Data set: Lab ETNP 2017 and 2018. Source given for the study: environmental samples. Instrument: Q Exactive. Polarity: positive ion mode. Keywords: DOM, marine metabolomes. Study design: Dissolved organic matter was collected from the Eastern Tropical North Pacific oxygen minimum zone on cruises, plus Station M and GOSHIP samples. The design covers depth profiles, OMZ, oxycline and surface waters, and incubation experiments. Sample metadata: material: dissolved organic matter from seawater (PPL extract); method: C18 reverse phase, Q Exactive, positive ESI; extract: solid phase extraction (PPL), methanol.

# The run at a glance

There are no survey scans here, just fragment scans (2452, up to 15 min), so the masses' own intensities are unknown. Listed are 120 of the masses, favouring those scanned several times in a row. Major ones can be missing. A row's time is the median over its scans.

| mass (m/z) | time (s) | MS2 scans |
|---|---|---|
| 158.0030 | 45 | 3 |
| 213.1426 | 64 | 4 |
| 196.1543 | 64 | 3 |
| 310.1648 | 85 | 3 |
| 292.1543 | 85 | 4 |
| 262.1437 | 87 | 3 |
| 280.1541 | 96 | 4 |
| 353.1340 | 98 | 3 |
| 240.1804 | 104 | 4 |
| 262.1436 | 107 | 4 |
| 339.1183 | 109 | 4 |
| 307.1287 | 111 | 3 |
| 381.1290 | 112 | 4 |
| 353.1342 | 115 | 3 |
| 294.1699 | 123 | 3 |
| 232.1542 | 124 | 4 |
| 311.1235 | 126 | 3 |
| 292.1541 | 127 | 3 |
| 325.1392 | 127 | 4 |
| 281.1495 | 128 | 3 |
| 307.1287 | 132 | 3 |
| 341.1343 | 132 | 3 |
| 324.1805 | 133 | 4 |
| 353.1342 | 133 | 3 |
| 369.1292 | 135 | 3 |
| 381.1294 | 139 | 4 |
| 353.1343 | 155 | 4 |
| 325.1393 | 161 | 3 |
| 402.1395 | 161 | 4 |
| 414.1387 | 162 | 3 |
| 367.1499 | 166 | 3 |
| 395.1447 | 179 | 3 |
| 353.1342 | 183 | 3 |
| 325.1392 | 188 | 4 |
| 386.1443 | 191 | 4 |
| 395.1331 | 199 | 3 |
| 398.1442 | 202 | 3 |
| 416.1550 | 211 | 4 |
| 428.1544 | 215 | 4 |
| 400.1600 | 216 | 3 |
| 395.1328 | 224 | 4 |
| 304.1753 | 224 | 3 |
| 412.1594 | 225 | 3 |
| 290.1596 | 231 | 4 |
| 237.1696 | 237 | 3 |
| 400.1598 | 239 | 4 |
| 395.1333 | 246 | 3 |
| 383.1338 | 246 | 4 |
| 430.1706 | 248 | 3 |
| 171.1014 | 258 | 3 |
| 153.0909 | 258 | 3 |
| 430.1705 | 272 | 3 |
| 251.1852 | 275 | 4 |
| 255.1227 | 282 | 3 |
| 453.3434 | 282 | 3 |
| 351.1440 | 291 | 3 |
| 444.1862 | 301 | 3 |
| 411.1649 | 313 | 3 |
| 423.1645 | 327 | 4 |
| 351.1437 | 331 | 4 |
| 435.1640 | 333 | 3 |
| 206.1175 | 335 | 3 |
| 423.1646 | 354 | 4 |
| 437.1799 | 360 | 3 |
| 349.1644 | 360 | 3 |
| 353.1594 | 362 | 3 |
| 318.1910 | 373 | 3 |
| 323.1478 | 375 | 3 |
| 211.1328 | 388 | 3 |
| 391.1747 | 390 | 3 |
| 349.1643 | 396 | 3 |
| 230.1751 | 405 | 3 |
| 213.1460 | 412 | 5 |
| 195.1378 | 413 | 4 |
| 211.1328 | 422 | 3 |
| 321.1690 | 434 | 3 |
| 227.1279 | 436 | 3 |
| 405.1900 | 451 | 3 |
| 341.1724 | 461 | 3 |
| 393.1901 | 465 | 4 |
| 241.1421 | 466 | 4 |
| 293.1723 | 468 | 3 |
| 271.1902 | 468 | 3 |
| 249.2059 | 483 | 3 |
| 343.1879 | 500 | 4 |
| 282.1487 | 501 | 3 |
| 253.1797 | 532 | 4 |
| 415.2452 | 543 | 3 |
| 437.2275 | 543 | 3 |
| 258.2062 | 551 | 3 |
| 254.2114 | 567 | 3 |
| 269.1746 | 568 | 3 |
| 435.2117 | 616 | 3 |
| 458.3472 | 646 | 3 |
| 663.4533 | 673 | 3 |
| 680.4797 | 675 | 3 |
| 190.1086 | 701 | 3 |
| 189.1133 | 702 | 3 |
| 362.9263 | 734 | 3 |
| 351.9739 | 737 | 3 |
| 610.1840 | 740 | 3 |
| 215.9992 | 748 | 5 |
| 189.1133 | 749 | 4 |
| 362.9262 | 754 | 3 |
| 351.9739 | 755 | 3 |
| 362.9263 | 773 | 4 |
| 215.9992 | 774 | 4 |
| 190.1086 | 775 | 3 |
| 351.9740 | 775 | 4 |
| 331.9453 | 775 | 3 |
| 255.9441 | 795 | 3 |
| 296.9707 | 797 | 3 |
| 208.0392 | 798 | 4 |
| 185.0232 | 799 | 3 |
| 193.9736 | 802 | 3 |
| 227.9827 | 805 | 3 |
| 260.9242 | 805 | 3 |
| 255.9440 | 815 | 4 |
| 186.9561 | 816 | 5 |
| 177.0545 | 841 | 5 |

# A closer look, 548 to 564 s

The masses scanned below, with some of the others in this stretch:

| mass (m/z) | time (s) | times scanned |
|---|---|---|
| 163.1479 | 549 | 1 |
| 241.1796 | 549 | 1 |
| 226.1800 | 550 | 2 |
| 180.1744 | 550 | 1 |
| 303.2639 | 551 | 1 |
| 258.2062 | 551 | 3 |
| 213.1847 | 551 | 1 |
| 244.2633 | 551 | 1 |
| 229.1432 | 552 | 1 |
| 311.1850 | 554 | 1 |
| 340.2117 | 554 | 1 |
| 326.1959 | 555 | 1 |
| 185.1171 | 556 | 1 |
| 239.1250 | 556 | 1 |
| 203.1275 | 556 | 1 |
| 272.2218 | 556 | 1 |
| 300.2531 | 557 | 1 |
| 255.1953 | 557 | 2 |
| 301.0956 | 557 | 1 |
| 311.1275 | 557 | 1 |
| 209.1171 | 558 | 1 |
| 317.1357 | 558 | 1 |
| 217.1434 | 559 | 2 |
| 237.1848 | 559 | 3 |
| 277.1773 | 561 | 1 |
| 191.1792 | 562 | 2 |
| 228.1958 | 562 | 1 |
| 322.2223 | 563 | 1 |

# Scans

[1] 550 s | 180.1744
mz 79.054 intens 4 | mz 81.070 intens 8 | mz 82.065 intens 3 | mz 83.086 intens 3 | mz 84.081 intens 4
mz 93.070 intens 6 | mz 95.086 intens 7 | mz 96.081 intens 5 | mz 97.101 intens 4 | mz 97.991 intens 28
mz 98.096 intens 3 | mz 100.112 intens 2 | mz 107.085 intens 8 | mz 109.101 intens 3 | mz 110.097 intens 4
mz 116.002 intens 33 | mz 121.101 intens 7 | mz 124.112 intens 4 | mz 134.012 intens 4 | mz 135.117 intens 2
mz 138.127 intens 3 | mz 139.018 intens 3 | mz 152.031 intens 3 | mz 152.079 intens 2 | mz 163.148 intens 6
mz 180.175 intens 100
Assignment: Ion formula C12H22N+; adduct and structure open. This scan alone may not settle the call. Estimated probability 0.97.
Peak formulas, by exact mass:
79.054: C6H7+
81.070: C6H9+
82.065: C5H8N+
83.086: C6H11+
84.081: C5H10N+
93.070: C7H9+
95.086: C7H11+
96.081: C6H10N+
97.101: C7H13+
98.096: C6H12N+
100.112: C6H14N+
107.085: C8H11+
109.101: C8H13+
110.097: C7H12N+
121.101: C9H13+
124.112: C8H14N+
135.117: C10H15+
138.127: C9H16N+
163.148: C12H19+
180.175: precursor

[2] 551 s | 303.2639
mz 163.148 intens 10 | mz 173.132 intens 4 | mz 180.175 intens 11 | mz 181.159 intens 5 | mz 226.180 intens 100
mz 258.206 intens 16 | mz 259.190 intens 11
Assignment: Tentative composition C16H35N2O3+. Estimated probability 0.60.
Peak formulas, by exact mass:
163.148: C12H19+
226.180: C13H24NO2+
258.206: C14H28NO3+

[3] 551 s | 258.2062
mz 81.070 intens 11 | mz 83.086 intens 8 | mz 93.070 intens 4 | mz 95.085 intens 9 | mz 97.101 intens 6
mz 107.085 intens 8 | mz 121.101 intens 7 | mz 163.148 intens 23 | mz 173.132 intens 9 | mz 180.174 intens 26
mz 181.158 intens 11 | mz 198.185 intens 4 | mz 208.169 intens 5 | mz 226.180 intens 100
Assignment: Ion formula C14H28NO3+; adduct and structure open. Estimated probability 1.00. Likely class: Fatty Acyls.
Peak formulas, by exact mass:
81.070: C6H9+
83.086: C6H11+
93.070: C7H9+
95.085: C7H11+
97.101: C7H13+
107.085: C8H11+
121.101: C9H13+
163.148: C12H19+
173.132: C13H17+
180.174: C12H22N+
181.158: C12H21O+
198.185: C12H24NO+
208.169: C13H22NO+
226.180: C13H24NO2+

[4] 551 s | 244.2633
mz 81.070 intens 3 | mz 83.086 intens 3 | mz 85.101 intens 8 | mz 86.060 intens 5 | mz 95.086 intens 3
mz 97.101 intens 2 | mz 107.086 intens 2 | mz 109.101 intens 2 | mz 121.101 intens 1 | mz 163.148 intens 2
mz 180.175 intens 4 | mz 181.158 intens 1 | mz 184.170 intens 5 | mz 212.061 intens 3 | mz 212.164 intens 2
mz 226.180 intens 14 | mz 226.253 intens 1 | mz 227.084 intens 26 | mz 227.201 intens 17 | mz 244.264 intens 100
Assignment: Tentative composition C15H34NO+. This spectrum alone may not be enough to confirm it.

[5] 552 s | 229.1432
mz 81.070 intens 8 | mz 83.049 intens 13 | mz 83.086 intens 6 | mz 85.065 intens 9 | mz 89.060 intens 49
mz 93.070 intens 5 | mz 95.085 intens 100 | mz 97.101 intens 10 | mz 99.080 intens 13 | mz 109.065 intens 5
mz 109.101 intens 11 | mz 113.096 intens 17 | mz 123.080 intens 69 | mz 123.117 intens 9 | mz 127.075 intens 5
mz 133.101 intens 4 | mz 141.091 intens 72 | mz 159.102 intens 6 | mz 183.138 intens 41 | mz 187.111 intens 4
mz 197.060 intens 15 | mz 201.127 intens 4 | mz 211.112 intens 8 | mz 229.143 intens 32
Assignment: Likely formula C12H20O4 ([M+H]+, ion C12H21O4+). Estimated probability 0.97.
Peak formulas, by exact mass:
81.070: C6H9+
83.049: C5H7O+
83.086: C6H11+
85.065: C5H9O+
89.060: C4H9O2+
93.070: C7H9+
95.085: C7H11+
97.101: C7H13+
99.080: C6H11O+
109.065: C7H9O+
109.101: C8H13+
113.096: C7H13O+
123.080: C8H11O+
123.117: C9H15+
127.075: C7H11O2+
133.101: C10H13+
141.091: C8H13O2+
159.102: C8H15O3+
183.138: C11H19O2+
229.143: precursor

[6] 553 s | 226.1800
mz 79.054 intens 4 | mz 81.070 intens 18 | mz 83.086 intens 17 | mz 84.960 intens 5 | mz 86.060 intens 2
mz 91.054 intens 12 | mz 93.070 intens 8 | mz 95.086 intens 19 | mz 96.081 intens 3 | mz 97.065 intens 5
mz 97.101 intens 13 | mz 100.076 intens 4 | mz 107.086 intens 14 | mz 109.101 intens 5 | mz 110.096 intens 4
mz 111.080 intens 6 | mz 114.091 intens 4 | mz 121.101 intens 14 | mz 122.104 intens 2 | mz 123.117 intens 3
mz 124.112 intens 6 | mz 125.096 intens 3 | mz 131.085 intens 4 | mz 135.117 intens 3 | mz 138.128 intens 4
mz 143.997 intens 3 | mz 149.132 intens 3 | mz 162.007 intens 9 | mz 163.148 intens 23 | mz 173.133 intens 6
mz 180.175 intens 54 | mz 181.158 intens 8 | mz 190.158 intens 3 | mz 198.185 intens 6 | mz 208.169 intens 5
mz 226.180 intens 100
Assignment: Level 3: related to the [M+H-H2O]+ ion of Brassylic acid, O=C(O)CCCCCCCCCCCC(=O)O, with +HN -O (-0.9840 Da). That gives C13H24NO2+. Likely change: O replaced by NH (such as acid to amide). The formula is firmer than the structure.
Peak formulas, by exact mass:
79.054: C6H7+
81.070: C6H9+
83.086: C6H11+
91.054: C7H7+
93.070: C7H9+
95.086: C7H11+
96.081: C6H10N+
97.065: C6H9O+
97.101: C7H13+
100.076: C5H10NO+
107.086: C8H11+
109.101: C8H13+
110.096: C7H12N+
111.080: C7H11O+
114.091: C6H12NO+
121.101: C9H13+
123.117: C9H15+
124.112: C8H14N+
125.096: C8H13O+
131.085: C10H11+
135.117: C10H15+
138.128: C9H16N+
149.132: C11H17+
163.148: C12H19+
173.133: C13H17+
180.175: C12H22N+
181.158: C12H21O+
190.158: C13H20N+
208.169: C13H22NO+
226.180: precursor

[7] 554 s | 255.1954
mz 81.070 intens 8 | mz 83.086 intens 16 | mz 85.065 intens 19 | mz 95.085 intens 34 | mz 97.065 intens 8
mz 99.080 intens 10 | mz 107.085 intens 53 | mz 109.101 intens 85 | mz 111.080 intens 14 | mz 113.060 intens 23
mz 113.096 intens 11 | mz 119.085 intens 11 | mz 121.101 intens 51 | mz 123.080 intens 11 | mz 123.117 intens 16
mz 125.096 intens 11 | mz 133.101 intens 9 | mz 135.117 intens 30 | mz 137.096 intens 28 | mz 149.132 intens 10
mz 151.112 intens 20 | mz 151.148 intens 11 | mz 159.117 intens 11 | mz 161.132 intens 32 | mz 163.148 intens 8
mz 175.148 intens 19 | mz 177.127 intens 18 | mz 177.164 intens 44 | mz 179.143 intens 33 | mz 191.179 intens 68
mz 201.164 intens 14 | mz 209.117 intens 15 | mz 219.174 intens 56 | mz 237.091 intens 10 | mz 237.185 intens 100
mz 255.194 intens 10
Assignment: Ion formula C15H27O3+; adduct and structure open. Estimated probability 1.00.
Peak formulas, by exact mass:
81.070: C6H9+
83.086: C6H11+
85.065: C5H9O+
95.085: C7H11+
97.065: C6H9O+
99.080: C6H11O+
107.085: C8H11+
109.101: C8H13+
111.080: C7H11O+
113.060: C6H9O2+
113.096: C7H13O+
119.085: C9H11+
121.101: C9H13+
123.080: C8H11O+
123.117: C9H15+
125.096: C8H13O+
133.101: C10H13+
135.117: C10H15+
137.096: C9H13O+
149.132: C11H17+
151.112: C10H15O+
151.148: C11H19+
159.117: C12H15+
161.132: C12H17+
163.148: C12H19+
175.148: C13H19+
177.127: C12H17O+
177.164: C13H21+
179.143: C12H19O+
191.179: C14H23+
201.164: C15H21+
219.174: C15H23O+
237.185: C15H25O2+
255.194: precursor

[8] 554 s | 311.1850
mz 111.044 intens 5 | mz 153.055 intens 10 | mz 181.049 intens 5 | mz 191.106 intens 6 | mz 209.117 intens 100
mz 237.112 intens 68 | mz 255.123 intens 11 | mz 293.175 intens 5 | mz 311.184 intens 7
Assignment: Likely formula C17H26O5 ([M+H]+, ion C17H27O5+). Estimated probability 0.83.
Peak formulas, by exact mass:
111.044: C6H7O2+
153.055: C8H9O3+
181.049: C9H9O4+
191.106: C12H15O2+
209.117: C12H17O3+
237.112: C13H17O4+
255.123: C13H19O5+
293.175: C17H25O4+
311.184: precursor

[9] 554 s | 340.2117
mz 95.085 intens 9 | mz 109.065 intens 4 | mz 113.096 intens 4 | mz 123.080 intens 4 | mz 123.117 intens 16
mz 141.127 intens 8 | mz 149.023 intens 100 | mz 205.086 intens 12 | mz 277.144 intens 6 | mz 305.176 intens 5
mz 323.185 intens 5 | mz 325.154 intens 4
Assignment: Likely formula C18H26O5 ([M+NH4]+, ion C18H30NO5+). Estimated probability 0.87.
Peak formulas, by exact mass:
95.085: C7H11+
109.065: C7H9O+
113.096: C7H13O+
123.080: C8H11O+
123.117: C9H15+
141.127: C9H17O+
149.023: C8H5O3+
277.144: C16H21O4+
323.185: C18H27O5+

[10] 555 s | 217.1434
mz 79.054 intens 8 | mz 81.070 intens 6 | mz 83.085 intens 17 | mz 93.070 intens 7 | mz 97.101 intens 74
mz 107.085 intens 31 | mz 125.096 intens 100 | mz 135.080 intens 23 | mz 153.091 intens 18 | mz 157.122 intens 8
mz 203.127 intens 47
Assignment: [M+H]+ of C11H20O4, probably Dimethyl azelate, COC(=O)CCCCCCCC(=O)OC. Estimated probability 0.71. Likely class: Fatty Acyls.
Peak formulas, by exact mass:
79.054: C6H7+
81.070: C6H9+
83.085: C6H11+
93.070: C7H9+
97.101: C7H13+
107.085: C8H11+
125.096: C8H13O+
135.080: C9H11O+
153.091: C9H13O2+
157.122: C9H17O2+
203.127: C10H19O4+
Structure candidates for C11H20O4 [M+H]+, most likely first:
71% Dimethyl azelate, COC(=O)CCCCCCCC(=O)OC
4% 10-Methoxy-10-oxodecanoic acid, COC(=O)CCCCCCCCC(=O)O
25% not listed

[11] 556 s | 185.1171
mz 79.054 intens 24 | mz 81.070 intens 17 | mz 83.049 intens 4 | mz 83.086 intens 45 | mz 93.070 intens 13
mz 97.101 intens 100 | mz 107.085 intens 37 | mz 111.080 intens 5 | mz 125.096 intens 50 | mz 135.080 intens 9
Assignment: Ion formula C10H17O3+; adduct and structure open. Estimated probability 1.00.
Peak formulas, by exact mass:
79.054: C6H7+
81.070: C6H9+
83.049: C5H7O+
83.086: C6H11+
93.070: C7H9+
97.101: C7H13+
107.085: C8H11+
111.080: C7H11O+
125.096: C8H13O+
135.080: C9H11O+

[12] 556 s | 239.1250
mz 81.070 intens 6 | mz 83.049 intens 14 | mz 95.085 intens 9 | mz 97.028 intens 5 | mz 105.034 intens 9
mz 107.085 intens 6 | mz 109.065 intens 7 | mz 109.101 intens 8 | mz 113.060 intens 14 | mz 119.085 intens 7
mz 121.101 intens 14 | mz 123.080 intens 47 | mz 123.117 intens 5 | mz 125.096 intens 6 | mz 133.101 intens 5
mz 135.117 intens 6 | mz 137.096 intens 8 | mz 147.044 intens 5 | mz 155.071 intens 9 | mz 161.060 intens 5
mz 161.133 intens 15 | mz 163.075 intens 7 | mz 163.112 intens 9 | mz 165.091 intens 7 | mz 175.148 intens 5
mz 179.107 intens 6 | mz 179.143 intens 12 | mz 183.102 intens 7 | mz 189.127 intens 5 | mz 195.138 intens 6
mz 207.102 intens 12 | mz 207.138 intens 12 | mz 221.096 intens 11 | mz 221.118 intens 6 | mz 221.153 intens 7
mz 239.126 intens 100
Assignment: Likely formula C11H20O4 ([M+Na]+, ion C11H20NaO4+). This scan alone may not settle the call. Estimated probability 0.87.
Peak formulas, by exact mass:
81.070: C6H9+
83.049: C5H7O+
95.085: C7H11+
97.028: C5H5O2+
105.034: C7H5O+
107.085: C8H11+
109.065: C7H9O+
109.101: C8H13+
113.060: C6H9O2+
119.085: C9H11+
121.101: C9H13+
123.080: C8H11O+
123.117: C9H15+
125.096: C8H13O+
133.101: C10H13+
135.117: C10H15+
137.096: C9H13O+
155.071: C8H11O3+
163.112: C11H15O+
165.091: C10H13O2+
179.107: C11H15O2+
183.102: C10H15O3+
239.126: precursor

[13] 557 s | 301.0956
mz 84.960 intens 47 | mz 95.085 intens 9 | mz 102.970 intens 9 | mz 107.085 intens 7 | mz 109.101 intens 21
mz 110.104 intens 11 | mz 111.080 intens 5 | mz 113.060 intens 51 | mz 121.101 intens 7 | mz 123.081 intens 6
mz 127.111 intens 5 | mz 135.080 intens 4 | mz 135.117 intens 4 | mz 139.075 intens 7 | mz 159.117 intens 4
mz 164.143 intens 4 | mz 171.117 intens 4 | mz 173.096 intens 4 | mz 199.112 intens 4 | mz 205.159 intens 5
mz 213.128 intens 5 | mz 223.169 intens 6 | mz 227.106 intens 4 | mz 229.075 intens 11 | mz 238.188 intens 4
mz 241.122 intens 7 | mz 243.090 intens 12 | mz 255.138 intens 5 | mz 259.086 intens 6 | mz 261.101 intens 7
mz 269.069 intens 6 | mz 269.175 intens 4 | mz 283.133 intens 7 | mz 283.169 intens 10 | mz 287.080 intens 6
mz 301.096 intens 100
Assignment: Tentative composition C14H15FN2NaO3+. Estimated probability 0.57.
Peak formulas, by exact mass:
95.085: C7H11+
107.085: C8H11+
109.101: C8H13+
111.080: C7H11O+
113.060: C6H9O2+
121.101: C9H13+
123.081: C8H11O+
135.080: C9H11O+
135.117: C10H15+
139.075: C8H11O2+
159.117: C12H15+
171.117: C13H15+
173.096: C12H13O+
229.075: C11H11FN2NaO+
243.090: C12H13FN2NaO+
259.086: C12H13FN2NaO2+
287.080: C13H13FN2NaO3+
301.096: precursor
Structure candidates for C14H15FN2O3 [M+Na]+, most likely first:
38% CCOC(=O)C1=C(C)NC(=O)NC1c1ccc(F)cc1
62% not listed

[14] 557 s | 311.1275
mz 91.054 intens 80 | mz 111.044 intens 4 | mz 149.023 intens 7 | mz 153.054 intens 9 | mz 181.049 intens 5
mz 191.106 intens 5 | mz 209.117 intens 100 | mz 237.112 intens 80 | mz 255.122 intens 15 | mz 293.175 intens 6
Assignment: Tentative composition C19H19O4+.

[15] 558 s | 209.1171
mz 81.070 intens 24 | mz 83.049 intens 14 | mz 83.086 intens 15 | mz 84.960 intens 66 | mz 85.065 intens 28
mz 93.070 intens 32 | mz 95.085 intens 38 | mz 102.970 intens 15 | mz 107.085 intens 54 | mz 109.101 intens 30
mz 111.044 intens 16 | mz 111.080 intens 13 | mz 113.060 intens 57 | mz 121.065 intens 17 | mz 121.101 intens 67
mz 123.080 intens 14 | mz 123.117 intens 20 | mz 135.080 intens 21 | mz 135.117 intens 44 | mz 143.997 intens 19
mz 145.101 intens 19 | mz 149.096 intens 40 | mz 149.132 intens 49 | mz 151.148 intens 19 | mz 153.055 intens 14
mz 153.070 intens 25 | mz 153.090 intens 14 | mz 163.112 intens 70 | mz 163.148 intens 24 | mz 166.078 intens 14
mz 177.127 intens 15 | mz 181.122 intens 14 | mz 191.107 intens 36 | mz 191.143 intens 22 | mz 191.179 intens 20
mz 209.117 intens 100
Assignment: Ion formula C12H17O3+; adduct and structure open. Estimated probability 1.00.
Peak formulas, by exact mass:
81.070: C6H9+
83.049: C5H7O+
83.086: C6H11+
85.065: C5H9O+
93.070: C7H9+
95.085: C7H11+
107.085: C8H11+
109.101: C8H13+
111.044: C6H7O2+
111.080: C7H11O+
113.060: C6H9O2+
121.065: C8H9O+
121.101: C9H13+
123.080: C8H11O+
123.117: C9H15+
135.080: C9H11O+
135.117: C10H15+
145.101: C11H13+
149.096: C10H13O+
153.055: C8H9O3+
163.112: C11H15O+
181.122: C11H17O2+
191.107: C12H15O2+
209.117: precursor

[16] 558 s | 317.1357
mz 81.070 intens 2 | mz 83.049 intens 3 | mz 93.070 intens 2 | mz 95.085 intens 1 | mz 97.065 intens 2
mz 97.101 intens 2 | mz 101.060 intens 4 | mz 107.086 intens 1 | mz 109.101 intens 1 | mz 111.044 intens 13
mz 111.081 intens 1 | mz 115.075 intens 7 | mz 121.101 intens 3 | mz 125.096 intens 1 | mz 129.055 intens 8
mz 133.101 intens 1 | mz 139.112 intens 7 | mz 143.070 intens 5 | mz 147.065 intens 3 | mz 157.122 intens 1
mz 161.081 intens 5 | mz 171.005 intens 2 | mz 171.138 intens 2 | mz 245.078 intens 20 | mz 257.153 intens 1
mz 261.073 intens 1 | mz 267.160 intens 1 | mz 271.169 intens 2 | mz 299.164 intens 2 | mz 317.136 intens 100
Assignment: Tentative composition C16H22NaO5+. Estimated probability 0.56.
Peak formulas, by exact mass:
81.070: C6H9+
83.049: C5H7O+
93.070: C7H9+
95.085: C7H11+
97.065: C6H9O+
97.101: C7H13+
101.060: C5H9O2+
107.086: C8H11+
109.101: C8H13+
111.044: C6H7O2+
111.081: C7H11O+
115.075: C6H11O2+
121.101: C9H13+
125.096: C8H13O+
129.055: C6H9O3+
133.101: C10H13+
139.112: C9H15O+
143.070: C7H11O3+
147.065: C6H11O4+
157.122: C9H17O2+
161.081: C7H13O4+
171.138: C10H19O2+
245.078: C12H14NaO4+
261.073: C12H14NaO5+
317.136: precursor

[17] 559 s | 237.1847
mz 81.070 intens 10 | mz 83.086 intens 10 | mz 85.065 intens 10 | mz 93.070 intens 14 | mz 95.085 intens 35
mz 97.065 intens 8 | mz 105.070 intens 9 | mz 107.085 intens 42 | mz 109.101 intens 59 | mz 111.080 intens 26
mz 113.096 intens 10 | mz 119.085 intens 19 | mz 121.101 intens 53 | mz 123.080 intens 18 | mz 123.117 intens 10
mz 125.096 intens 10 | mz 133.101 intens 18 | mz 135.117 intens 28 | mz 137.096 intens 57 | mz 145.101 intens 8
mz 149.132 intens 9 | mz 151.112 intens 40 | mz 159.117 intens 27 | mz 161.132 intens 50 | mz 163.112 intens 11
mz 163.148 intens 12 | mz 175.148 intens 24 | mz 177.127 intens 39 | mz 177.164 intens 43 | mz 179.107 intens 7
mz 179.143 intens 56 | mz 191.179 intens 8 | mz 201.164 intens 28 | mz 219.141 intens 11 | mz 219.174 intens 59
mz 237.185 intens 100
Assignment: Ion formula C15H25O2+; adduct and structure open. Estimated probability 1.00. Likely class: Prenol lipids.
Peak formulas, by exact mass:
81.070: C6H9+
83.086: C6H11+
85.065: C5H9O+
93.070: C7H9+
95.085: C7H11+
97.065: C6H9O+
105.070: C8H9+
107.085: C8H11+
109.101: C8H13+
111.080: C7H11O+
113.096: C7H13O+
119.085: C9H11+
121.101: C9H13+
123.080: C8H11O+
123.117: C9H15+
125.096: C8H13O+
133.101: C10H13+
135.117: C10H15+
137.096: C9H13O+
149.132: C11H17+
151.112: C10H15O+
159.117: C12H15+
161.132: C12H17+
163.112: C11H15O+
163.148: C12H19+
175.148: C13H19+
177.127: C12H17O+
177.164: C13H21+
179.107: C11H15O2+
179.143: C12H19O+
191.179: C14H23+
201.164: C15H21+
219.174: C15H23O+
237.185: precursor

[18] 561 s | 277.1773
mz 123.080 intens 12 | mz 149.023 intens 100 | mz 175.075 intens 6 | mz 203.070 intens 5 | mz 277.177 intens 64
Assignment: Tentative composition C15H26NaO3+.

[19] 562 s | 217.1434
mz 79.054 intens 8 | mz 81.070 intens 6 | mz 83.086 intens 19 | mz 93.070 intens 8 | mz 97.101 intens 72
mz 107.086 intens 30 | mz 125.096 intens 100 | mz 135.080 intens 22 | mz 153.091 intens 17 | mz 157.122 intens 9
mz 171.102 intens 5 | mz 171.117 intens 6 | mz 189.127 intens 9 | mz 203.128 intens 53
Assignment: [M+H]+ of C11H20O4, probably Dimethyl azelate, COC(=O)CCCCCCCC(=O)OC. Estimated probability 0.71. Likely class: Fatty Acyls.
Peak formulas, by exact mass:
79.054: C6H7+
81.070: C6H9+
83.086: C6H11+
93.070: C7H9+
97.101: C7H13+
107.086: C8H11+
125.096: C8H13O+
135.080: C9H11O+
153.091: C9H13O2+
157.122: C9H17O2+
171.102: C9H15O3+
203.128: C10H19O4+
Structure candidates for C11H20O4 [M+H]+, most likely first:
71% Dimethyl azelate, COC(=O)CCCCCCCC(=O)OC
4% 10-Methoxy-10-oxodecanoic acid, COC(=O)CCCCCCCCC(=O)O
25% not listed

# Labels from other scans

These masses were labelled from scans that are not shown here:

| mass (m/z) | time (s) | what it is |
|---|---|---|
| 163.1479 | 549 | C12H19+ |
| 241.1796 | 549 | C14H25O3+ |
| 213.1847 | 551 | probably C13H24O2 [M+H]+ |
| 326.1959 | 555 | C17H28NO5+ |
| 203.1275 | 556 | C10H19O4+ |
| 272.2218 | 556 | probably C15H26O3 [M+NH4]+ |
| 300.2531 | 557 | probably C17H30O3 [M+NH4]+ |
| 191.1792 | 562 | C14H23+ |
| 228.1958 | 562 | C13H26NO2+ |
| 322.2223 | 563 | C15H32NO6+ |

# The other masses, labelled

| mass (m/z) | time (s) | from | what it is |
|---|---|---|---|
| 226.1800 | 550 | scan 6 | C13H24NO2+ |
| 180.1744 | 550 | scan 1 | probably C12H22N+ |
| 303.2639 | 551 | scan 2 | tentatively C16H35N2O3+ |
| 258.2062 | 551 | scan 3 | C14H28NO3+ |
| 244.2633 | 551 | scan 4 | tentatively C15H34NO+ |
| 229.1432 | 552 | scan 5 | probably C12H20O4 [M+H]+ |
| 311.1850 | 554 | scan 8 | probably C17H26O5 [M+H]+ |
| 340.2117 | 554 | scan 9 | probably C18H26O5 [M+NH4]+ |
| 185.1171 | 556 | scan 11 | C10H17O3+ |
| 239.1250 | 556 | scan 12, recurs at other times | probably C11H20O4 [M+Na]+ (perhaps background, or a peak's tail) |
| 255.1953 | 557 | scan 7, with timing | probably [M+H]+ of the molecule that gives 272.2218 (C15H26O3) |
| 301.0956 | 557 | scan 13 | tentatively C14H15FN2NaO3+ |
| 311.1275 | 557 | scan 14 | tentatively C19H19O4+ |
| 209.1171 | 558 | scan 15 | C12H17O3+ |
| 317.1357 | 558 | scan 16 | tentatively C16H22NaO5+ |
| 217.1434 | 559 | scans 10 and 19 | likely Dimethyl azelate, C11H20O4 [M+H]+ |
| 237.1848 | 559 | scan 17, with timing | probably [M+H-H2O]+ of the molecule that gives 272.2218 (C15H26O3) |
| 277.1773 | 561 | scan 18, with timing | probably [M+Na]+ of the molecule that gives 272.2218 (C15H26O3) |

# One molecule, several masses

- At 556 s, 4 masses probably come from one molecule, C15H26O3: 272.2218 [M+NH4]+, 255.1953 [M+H]+, 277.1773 [M+Na]+ and 237.1848 [M+H-H2O]+.